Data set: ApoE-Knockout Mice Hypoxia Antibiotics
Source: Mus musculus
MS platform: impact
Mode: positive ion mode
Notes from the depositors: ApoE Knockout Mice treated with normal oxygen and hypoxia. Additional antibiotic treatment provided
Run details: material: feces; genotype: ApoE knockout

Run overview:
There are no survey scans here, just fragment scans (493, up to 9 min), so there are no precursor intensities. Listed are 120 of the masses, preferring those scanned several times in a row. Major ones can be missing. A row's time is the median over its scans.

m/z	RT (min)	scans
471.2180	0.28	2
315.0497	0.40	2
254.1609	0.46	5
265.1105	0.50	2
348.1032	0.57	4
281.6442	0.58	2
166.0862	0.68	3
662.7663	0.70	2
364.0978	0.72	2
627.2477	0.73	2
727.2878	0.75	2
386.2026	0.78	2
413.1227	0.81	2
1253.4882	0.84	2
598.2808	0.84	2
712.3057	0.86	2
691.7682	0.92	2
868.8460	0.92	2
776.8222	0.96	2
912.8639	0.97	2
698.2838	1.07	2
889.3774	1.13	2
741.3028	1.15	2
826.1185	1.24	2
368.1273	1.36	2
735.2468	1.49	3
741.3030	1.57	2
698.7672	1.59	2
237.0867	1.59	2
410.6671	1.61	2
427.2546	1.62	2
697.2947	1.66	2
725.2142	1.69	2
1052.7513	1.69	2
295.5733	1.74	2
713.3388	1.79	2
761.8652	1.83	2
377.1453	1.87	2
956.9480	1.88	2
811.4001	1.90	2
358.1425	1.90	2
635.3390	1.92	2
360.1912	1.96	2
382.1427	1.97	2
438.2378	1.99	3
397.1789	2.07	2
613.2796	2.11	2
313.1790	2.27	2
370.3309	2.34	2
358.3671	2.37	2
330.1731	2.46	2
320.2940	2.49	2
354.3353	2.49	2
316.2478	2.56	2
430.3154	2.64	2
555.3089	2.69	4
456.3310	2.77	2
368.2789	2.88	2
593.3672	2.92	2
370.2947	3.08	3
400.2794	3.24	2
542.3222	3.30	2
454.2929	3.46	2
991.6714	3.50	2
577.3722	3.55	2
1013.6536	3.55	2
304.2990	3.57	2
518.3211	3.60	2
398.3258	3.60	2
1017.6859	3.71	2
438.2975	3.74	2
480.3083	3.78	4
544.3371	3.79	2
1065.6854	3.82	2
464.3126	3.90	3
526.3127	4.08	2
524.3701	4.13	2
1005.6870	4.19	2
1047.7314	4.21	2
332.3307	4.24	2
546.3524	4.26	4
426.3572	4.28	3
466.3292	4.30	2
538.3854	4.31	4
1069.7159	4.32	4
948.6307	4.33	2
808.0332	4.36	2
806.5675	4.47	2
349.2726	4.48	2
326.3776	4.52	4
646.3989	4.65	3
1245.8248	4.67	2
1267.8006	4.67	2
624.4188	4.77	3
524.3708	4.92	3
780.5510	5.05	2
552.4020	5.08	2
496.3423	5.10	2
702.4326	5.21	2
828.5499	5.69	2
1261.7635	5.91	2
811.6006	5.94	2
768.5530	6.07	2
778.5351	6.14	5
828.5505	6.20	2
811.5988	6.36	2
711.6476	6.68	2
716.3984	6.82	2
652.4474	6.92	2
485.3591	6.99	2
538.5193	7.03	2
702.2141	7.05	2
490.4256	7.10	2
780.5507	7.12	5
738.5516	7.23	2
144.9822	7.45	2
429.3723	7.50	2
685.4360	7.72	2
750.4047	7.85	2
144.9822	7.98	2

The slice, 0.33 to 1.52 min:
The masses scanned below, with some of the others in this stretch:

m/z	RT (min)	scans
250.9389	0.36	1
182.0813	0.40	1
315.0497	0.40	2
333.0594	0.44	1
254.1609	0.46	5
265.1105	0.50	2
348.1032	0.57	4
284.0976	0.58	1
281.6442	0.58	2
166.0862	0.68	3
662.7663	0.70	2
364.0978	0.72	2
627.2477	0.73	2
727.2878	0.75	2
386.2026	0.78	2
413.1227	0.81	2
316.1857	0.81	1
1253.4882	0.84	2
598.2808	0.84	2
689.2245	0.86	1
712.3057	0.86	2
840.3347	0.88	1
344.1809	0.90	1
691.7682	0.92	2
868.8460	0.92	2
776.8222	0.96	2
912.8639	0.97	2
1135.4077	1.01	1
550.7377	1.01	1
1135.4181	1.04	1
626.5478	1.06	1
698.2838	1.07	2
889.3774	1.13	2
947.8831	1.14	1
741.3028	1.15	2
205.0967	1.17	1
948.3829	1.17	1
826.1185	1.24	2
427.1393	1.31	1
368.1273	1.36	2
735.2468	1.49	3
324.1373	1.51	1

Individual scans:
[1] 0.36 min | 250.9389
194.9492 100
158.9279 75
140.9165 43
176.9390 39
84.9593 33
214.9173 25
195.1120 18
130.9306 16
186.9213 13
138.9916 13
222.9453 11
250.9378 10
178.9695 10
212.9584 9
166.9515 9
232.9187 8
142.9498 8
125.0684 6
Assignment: Likely inorganic or metal-containing ion.

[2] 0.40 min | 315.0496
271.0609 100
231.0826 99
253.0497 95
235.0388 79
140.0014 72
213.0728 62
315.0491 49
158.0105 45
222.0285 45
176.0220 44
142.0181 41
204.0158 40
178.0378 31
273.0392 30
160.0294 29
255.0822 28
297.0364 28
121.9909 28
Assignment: The ion is C16H11O7+. A better scan would help confirm this. Some main peaks are unassigned, so the spectrum may be mixed.

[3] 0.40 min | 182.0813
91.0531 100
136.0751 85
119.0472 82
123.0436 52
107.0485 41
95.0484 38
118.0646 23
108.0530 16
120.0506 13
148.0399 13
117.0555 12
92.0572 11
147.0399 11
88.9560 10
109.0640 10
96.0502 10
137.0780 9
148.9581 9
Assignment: Likely Tyrosine, NC(Cc1ccc(O)cc1)C(=O)O (C9H11NO3, [M+H]+). A better scan would help confirm this.
Assigned peaks: 136.0751 C8H10NO+ tyrosine immonium; 123.0436 C7H7O2+; 118.0646 C8H8N+; 109.0640 C7H9O+; 107.0485 C7H7O+ hydroxybenzyl; 95.0484 C6H7O+; 91.0531 C7H7+ benzyl/tropylium
Candidates for C9H11NO3 [M+H]+, with the chance of each: 0.85 Tyrosine, NC(Cc1ccc(O)cc1)C(=O)O; 0.15 not listed

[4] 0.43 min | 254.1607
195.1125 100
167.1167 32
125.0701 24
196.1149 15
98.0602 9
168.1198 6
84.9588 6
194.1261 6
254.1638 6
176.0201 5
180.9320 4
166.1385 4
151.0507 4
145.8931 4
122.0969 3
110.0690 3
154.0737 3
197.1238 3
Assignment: [M+H]+ of C11H19N5O2; a weak lead is Verpacamide A, NC(N)=NCCCC1NC(=O)C2CCCN2C1=O or something close to it. Likely class: Carboxylic acids and derivatives.
Assigned peaks: 195.1125 C10H15N2O2+; 167.1167 C9H15N2O+; 125.0701 C6H9N2O+; 98.0602 C5H8NO+

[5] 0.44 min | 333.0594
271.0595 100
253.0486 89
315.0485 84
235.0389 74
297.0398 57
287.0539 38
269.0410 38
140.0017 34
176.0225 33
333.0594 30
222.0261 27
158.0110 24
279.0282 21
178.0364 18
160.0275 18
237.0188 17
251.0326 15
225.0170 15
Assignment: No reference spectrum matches. No confident formula. Mass differences fit H2O to 315.0485, CH2O2 to 287.0539, 3 H2O to 279.0282.

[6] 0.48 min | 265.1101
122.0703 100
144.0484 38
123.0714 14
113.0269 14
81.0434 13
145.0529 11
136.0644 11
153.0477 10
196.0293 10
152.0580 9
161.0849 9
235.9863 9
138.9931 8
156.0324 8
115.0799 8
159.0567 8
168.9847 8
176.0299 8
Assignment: Ion formula probably C12H17N4OS+.

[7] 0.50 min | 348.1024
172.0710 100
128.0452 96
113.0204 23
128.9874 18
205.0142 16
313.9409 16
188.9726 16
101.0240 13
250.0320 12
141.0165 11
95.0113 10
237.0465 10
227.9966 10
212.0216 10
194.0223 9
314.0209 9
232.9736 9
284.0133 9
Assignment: [M+H]+ of C12H17N3O9; a weak lead is Cc1ncc([N+](=O)[O-])n1CCOC1OC(C(=O)O)C(O)C(O)C1O or something close to it.
Assigned peaks: 250.0320 C8H10O9+•; 172.0710 C6H10N3O3+; 141.0165 C4H3N3O3+•; 128.0452 C4H6N3O2+; 101.0240 C4H5O3+; 95.0113 C3HN3O+•
Candidates for C12H17N3O9 [M+H]+, with the chance of each: 0.40 Cc1ncc([N+](=O)[O-])n1CCOC1OC(C(=O)O)C(O)C(O)C1O; 0.04 Cc1nc([N+](=O)[O-])cn1CCOC1OC(C(=O)O)C(O)C(O)C1O (in silico); 0.56 not listed

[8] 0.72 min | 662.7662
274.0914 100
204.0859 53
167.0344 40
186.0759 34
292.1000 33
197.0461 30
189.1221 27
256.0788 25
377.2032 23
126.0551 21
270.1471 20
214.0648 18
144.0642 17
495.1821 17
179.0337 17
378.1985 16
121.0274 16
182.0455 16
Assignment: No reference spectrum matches. No confident formula. Fragments with one fitting formula: 144.0642 C6H10NO3+, 126.0551 C6H8NO2+.

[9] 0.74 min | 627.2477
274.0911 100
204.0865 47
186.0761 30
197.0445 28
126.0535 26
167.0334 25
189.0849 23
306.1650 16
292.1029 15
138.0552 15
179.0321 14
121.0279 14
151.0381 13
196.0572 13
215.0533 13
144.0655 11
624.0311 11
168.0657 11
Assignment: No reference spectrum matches. No confident formula. Fragments with one fitting formula: 168.0657 C8H10NO3+, 144.0655 C6H10NO3+, 138.0552 C7H8NO2+.

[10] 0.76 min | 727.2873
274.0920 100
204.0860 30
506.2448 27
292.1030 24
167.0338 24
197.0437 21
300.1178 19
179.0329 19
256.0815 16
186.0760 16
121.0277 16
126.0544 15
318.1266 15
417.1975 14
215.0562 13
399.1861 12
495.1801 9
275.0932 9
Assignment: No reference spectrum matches. Tentative formulas, best first: C28H47N4O18+ 0.10.

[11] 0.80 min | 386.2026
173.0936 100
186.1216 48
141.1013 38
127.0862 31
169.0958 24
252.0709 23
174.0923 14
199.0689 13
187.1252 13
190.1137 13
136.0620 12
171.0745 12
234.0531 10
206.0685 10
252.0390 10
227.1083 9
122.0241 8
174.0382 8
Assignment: Ion C16H28N5O6+, likely [M+H]+ of C16H27N5O6; structure open. A better scan would help confirm this.
Assigned peaks: 206.0685 C10H10N2O3+•; 199.0689 C6H9N5O3+•; 174.0382 C6H8NO5+; 173.0936 C10H11N3+•; 171.0745 C5H9N5O2+•; 169.0958 C8H13N2O2+; 141.1013 C7H13N2O+; 136.0620 C5H6N5+; 127.0862 C6H11N2O+; 122.0241 C6H4NO2+
Candidates for C16H27N5O6 [M+H]+, with the chance of each: 0.13 CC(C)C(NC(=O)C(N)CC(N)=O)C(=O)N1CCCC1C(=O)NCC(=O)O (in silico); 0.87 not listed

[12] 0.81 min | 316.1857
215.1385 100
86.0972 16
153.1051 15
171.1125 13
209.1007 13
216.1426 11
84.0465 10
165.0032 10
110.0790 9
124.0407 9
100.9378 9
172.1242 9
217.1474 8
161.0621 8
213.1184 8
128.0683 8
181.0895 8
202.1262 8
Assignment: Ion formula probably C14H26N3O5+.
Assigned peaks: 215.1385 C10H19N2O3+; 171.1125 C8H15N2O2+; 86.0972 C5H12N+

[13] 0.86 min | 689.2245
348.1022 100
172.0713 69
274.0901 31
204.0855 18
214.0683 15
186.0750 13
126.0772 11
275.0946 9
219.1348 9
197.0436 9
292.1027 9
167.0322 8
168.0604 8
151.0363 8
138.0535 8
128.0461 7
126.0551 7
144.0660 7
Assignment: Ion C25H41N2O20+, likely [M+H]+ of C25H40N2O20; structure open. Likely class: Organooxygen compounds. A better scan would help confirm this.
Assigned peaks: 348.1022 C24H14NO2+; 292.1027 C11H18NO8+; 274.0901 C11H16NO7+; 204.0855 C8H14NO5+; 197.0436 C9H9O5+; 186.0750 C8H12NO4+; 144.0660 C6H10NO3+; 138.0535 C7H8NO2+; 126.0551 C6H8NO2+

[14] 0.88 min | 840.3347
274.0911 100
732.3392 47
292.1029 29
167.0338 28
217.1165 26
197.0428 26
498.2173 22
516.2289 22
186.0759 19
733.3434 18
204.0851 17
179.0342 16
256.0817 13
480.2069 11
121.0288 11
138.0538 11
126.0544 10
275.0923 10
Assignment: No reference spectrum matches. No confident formula. Mass differences fit C12H20O10 to 516.2289.

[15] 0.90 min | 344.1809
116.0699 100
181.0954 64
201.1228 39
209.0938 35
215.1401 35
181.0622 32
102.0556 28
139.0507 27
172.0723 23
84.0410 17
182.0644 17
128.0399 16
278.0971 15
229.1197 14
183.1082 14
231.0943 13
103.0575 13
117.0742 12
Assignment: Ion formula probably C15H26N3O6+.
Assigned peaks: 229.1197 C13H15N3O+•; 215.1401 C13H17N3+•; 209.0938 C13H11N3+•; 201.1228 C9H17N2O3+; 182.0644 C5H12NO6+; 181.0622 C11H7N3+•; 139.0507 C6H7N2O2+; 116.0699 C5H10NO2+; 102.0556 C4H8NO2+
Candidates for C15H25N3O6 [M+H]+, with the chance of each: 0.15 Glu-Val-Pro, CC(C)C(NC(=O)C(N)CCC(=O)O)C(=O)N1CCCC1C(=O)O; 0.05 Asp-Ile-Pro, CCC(C)C(NC(=O)C(N)CC(=O)O)C(=O)N1CCCC1C(=O)O; 0.80 not listed

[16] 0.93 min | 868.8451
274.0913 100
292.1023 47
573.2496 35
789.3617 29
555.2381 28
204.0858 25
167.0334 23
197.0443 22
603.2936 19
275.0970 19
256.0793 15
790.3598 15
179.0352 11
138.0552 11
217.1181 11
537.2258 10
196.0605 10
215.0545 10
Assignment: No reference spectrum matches. No confident formula. Fragments with one fitting formula: 138.0552 C7H8NO2+.

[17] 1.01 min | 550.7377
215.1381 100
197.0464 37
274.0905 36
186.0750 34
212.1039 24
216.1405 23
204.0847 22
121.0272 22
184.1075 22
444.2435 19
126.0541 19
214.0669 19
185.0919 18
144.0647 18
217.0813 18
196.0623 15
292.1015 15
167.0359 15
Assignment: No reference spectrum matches. No confident formula. Fragments with one fitting formula: 144.0647 C6H10NO3+.

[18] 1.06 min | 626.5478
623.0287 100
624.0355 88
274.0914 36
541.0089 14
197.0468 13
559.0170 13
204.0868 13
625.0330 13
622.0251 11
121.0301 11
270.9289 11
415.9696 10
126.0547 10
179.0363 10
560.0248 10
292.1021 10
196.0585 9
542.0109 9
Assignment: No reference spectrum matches. No confident formula. Fragments with one fitting formula: 126.0547 C6H8NO2+.

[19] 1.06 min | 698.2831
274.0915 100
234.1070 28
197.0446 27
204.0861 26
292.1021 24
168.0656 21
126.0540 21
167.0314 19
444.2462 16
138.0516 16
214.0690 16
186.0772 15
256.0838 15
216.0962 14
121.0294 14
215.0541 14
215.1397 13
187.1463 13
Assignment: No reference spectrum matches. No confident formula. Fragments with one fitting formula: 168.0656 C8H10NO3+.

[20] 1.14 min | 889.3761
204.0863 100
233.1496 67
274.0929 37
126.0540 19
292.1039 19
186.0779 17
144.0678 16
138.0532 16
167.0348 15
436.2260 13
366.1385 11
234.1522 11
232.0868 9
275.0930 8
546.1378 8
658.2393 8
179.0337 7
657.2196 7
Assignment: Ion formula probably C35H61N4O22+.
Assigned peaks: 658.2393 C22H44NO21+; 546.1378 C17H28N3O17+; 366.1385 C14H24NO10+; 292.1039 C14H16N2O5+•; 274.0929 C11H16NO7+; 233.1496 C10H21N2O4+; 232.0868 C15H10N3+; 204.0863 C8H14NO5+; 186.0779 C11H10N2O+•; 144.0678 C9H8N2+•; 138.0532 C5H6N4O+•; 126.0540 C6H8NO2+

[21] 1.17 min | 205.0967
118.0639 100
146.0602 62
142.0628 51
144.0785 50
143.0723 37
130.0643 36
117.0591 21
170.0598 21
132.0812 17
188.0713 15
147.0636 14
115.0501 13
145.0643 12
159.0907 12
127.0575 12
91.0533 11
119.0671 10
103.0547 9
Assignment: [M+H]+ of C11H12N2O2; best candidate, uncertain: Tryptophan, NC(Cc1c[nH]c2ccccc12)C(=O)O.
Assigned peaks: 170.0598 C11H8NO+; 159.0907 C10H11N2+; 146.0602 C9H8NO+; 145.0643 C10H9O+; 143.0723 C10H9N+•; 132.0812 C9H10N+; 130.0643 C9H8N+; 118.0639 C8H8N+; 115.0501 C4H7N2O2+; 103.0547 C8H7+; 91.0533 C7H7+
Candidates for C11H12N2O2 [M+H]+, with the chance of each: 0.70 Tryptophan, NC(Cc1c[nH]c2ccccc12)C(=O)O; 0.30 not listed

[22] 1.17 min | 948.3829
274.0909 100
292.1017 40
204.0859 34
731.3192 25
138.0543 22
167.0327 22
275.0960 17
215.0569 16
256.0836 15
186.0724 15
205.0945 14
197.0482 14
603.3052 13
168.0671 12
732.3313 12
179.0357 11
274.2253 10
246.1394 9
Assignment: Ion formula probably C46H62NO20+.
Assigned peaks: 731.3192 C30H53NO19+•; 292.1017 C11H18NO8+; 274.0909 C11H16NO7+; 215.0569 C12H9NO3+•; 204.0859 C8H14NO5+; 167.0327 C8H7O4+; 138.0543 C7H8NO2+

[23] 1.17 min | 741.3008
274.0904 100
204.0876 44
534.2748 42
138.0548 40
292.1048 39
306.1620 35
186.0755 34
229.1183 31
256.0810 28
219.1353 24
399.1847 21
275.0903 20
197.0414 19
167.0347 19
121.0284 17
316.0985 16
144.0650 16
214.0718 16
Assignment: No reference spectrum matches. No confident formula. Fragments with one fitting formula: 144.0650 C6H10NO3+, 138.0548 C7H8NO2+.

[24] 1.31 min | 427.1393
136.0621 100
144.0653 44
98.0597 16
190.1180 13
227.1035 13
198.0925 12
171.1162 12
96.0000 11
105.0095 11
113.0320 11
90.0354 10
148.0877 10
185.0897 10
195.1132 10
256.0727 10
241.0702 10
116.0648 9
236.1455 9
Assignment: Ion formula probably C16H23N6O6S+. A better scan would help confirm this.
Assigned peaks: 227.1035 C11H11N6+; 198.0925 C8H14N4S+•; 195.1132 C10H15N2O2+; 190.1180 C7H16N3O3+; 144.0653 C6H10NO3+; 136.0621 C5H6N5+; 98.0597 C5H8NO+

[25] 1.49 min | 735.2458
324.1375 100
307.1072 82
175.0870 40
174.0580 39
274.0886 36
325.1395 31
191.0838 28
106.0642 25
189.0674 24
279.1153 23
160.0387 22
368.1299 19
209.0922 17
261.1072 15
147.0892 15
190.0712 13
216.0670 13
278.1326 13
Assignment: Ion formula probably C32H43N6O10S2+.
Assigned peaks: 209.0922 C10H13N2O3+; 175.0870 C10H11N2O+; 174.0580 C7H12NO2S+; 160.0387 C9H6NO2+; 106.0642 C7H8N+

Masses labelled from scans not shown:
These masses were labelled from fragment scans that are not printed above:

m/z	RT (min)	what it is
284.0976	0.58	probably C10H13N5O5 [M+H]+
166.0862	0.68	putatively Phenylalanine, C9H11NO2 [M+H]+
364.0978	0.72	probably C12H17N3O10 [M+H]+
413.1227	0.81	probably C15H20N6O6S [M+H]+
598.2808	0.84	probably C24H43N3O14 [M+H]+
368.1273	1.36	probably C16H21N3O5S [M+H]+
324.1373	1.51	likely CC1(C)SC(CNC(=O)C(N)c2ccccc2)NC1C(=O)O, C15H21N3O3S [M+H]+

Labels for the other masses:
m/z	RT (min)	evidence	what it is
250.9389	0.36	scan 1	probably an inorganic or metal-containing ion
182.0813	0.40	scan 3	likely Tyrosine, C9H11NO3 [M+H]+
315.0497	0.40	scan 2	probably C16H11O7+ (the spectrum may be mixed)
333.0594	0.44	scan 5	unknown
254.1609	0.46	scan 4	tentatively Verpacamide A or an isomer, C11H19N5O2 [M+H]+
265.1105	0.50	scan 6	tentatively C12H17N4OS+
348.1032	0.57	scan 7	tentatively Cc1ncc([N+](=O)[O-])n1CCOC1OC(C(=O)O)C(O)C(O)C1O or an isomer, C12H17N3O9 [M+H]+
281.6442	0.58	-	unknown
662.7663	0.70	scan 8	unknown
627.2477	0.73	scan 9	unknown
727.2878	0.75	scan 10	unknown
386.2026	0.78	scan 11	probably C16H27N5O6 [M+H]+
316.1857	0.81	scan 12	tentatively C14H26N3O5+
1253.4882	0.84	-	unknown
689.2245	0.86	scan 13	probably C25H40N2O20 [M+H]+
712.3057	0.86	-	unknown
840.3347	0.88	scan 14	unknown
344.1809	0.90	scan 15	tentatively C15H26N3O6+
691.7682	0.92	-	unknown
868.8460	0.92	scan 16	unknown
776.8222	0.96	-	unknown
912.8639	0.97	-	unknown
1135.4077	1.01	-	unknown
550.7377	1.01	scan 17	unknown
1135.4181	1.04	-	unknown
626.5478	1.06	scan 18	unknown
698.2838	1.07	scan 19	unknown
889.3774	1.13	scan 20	tentatively C35H61N4O22+
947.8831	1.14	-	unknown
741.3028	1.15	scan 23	unknown
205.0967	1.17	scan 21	tentatively Tryptophan, C11H12N2O2 [M+H]+
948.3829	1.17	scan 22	tentatively C46H62NO20+
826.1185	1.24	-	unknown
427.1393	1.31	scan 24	tentatively C16H23N6O6S+
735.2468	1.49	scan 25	tentatively C32H43N6O10S2+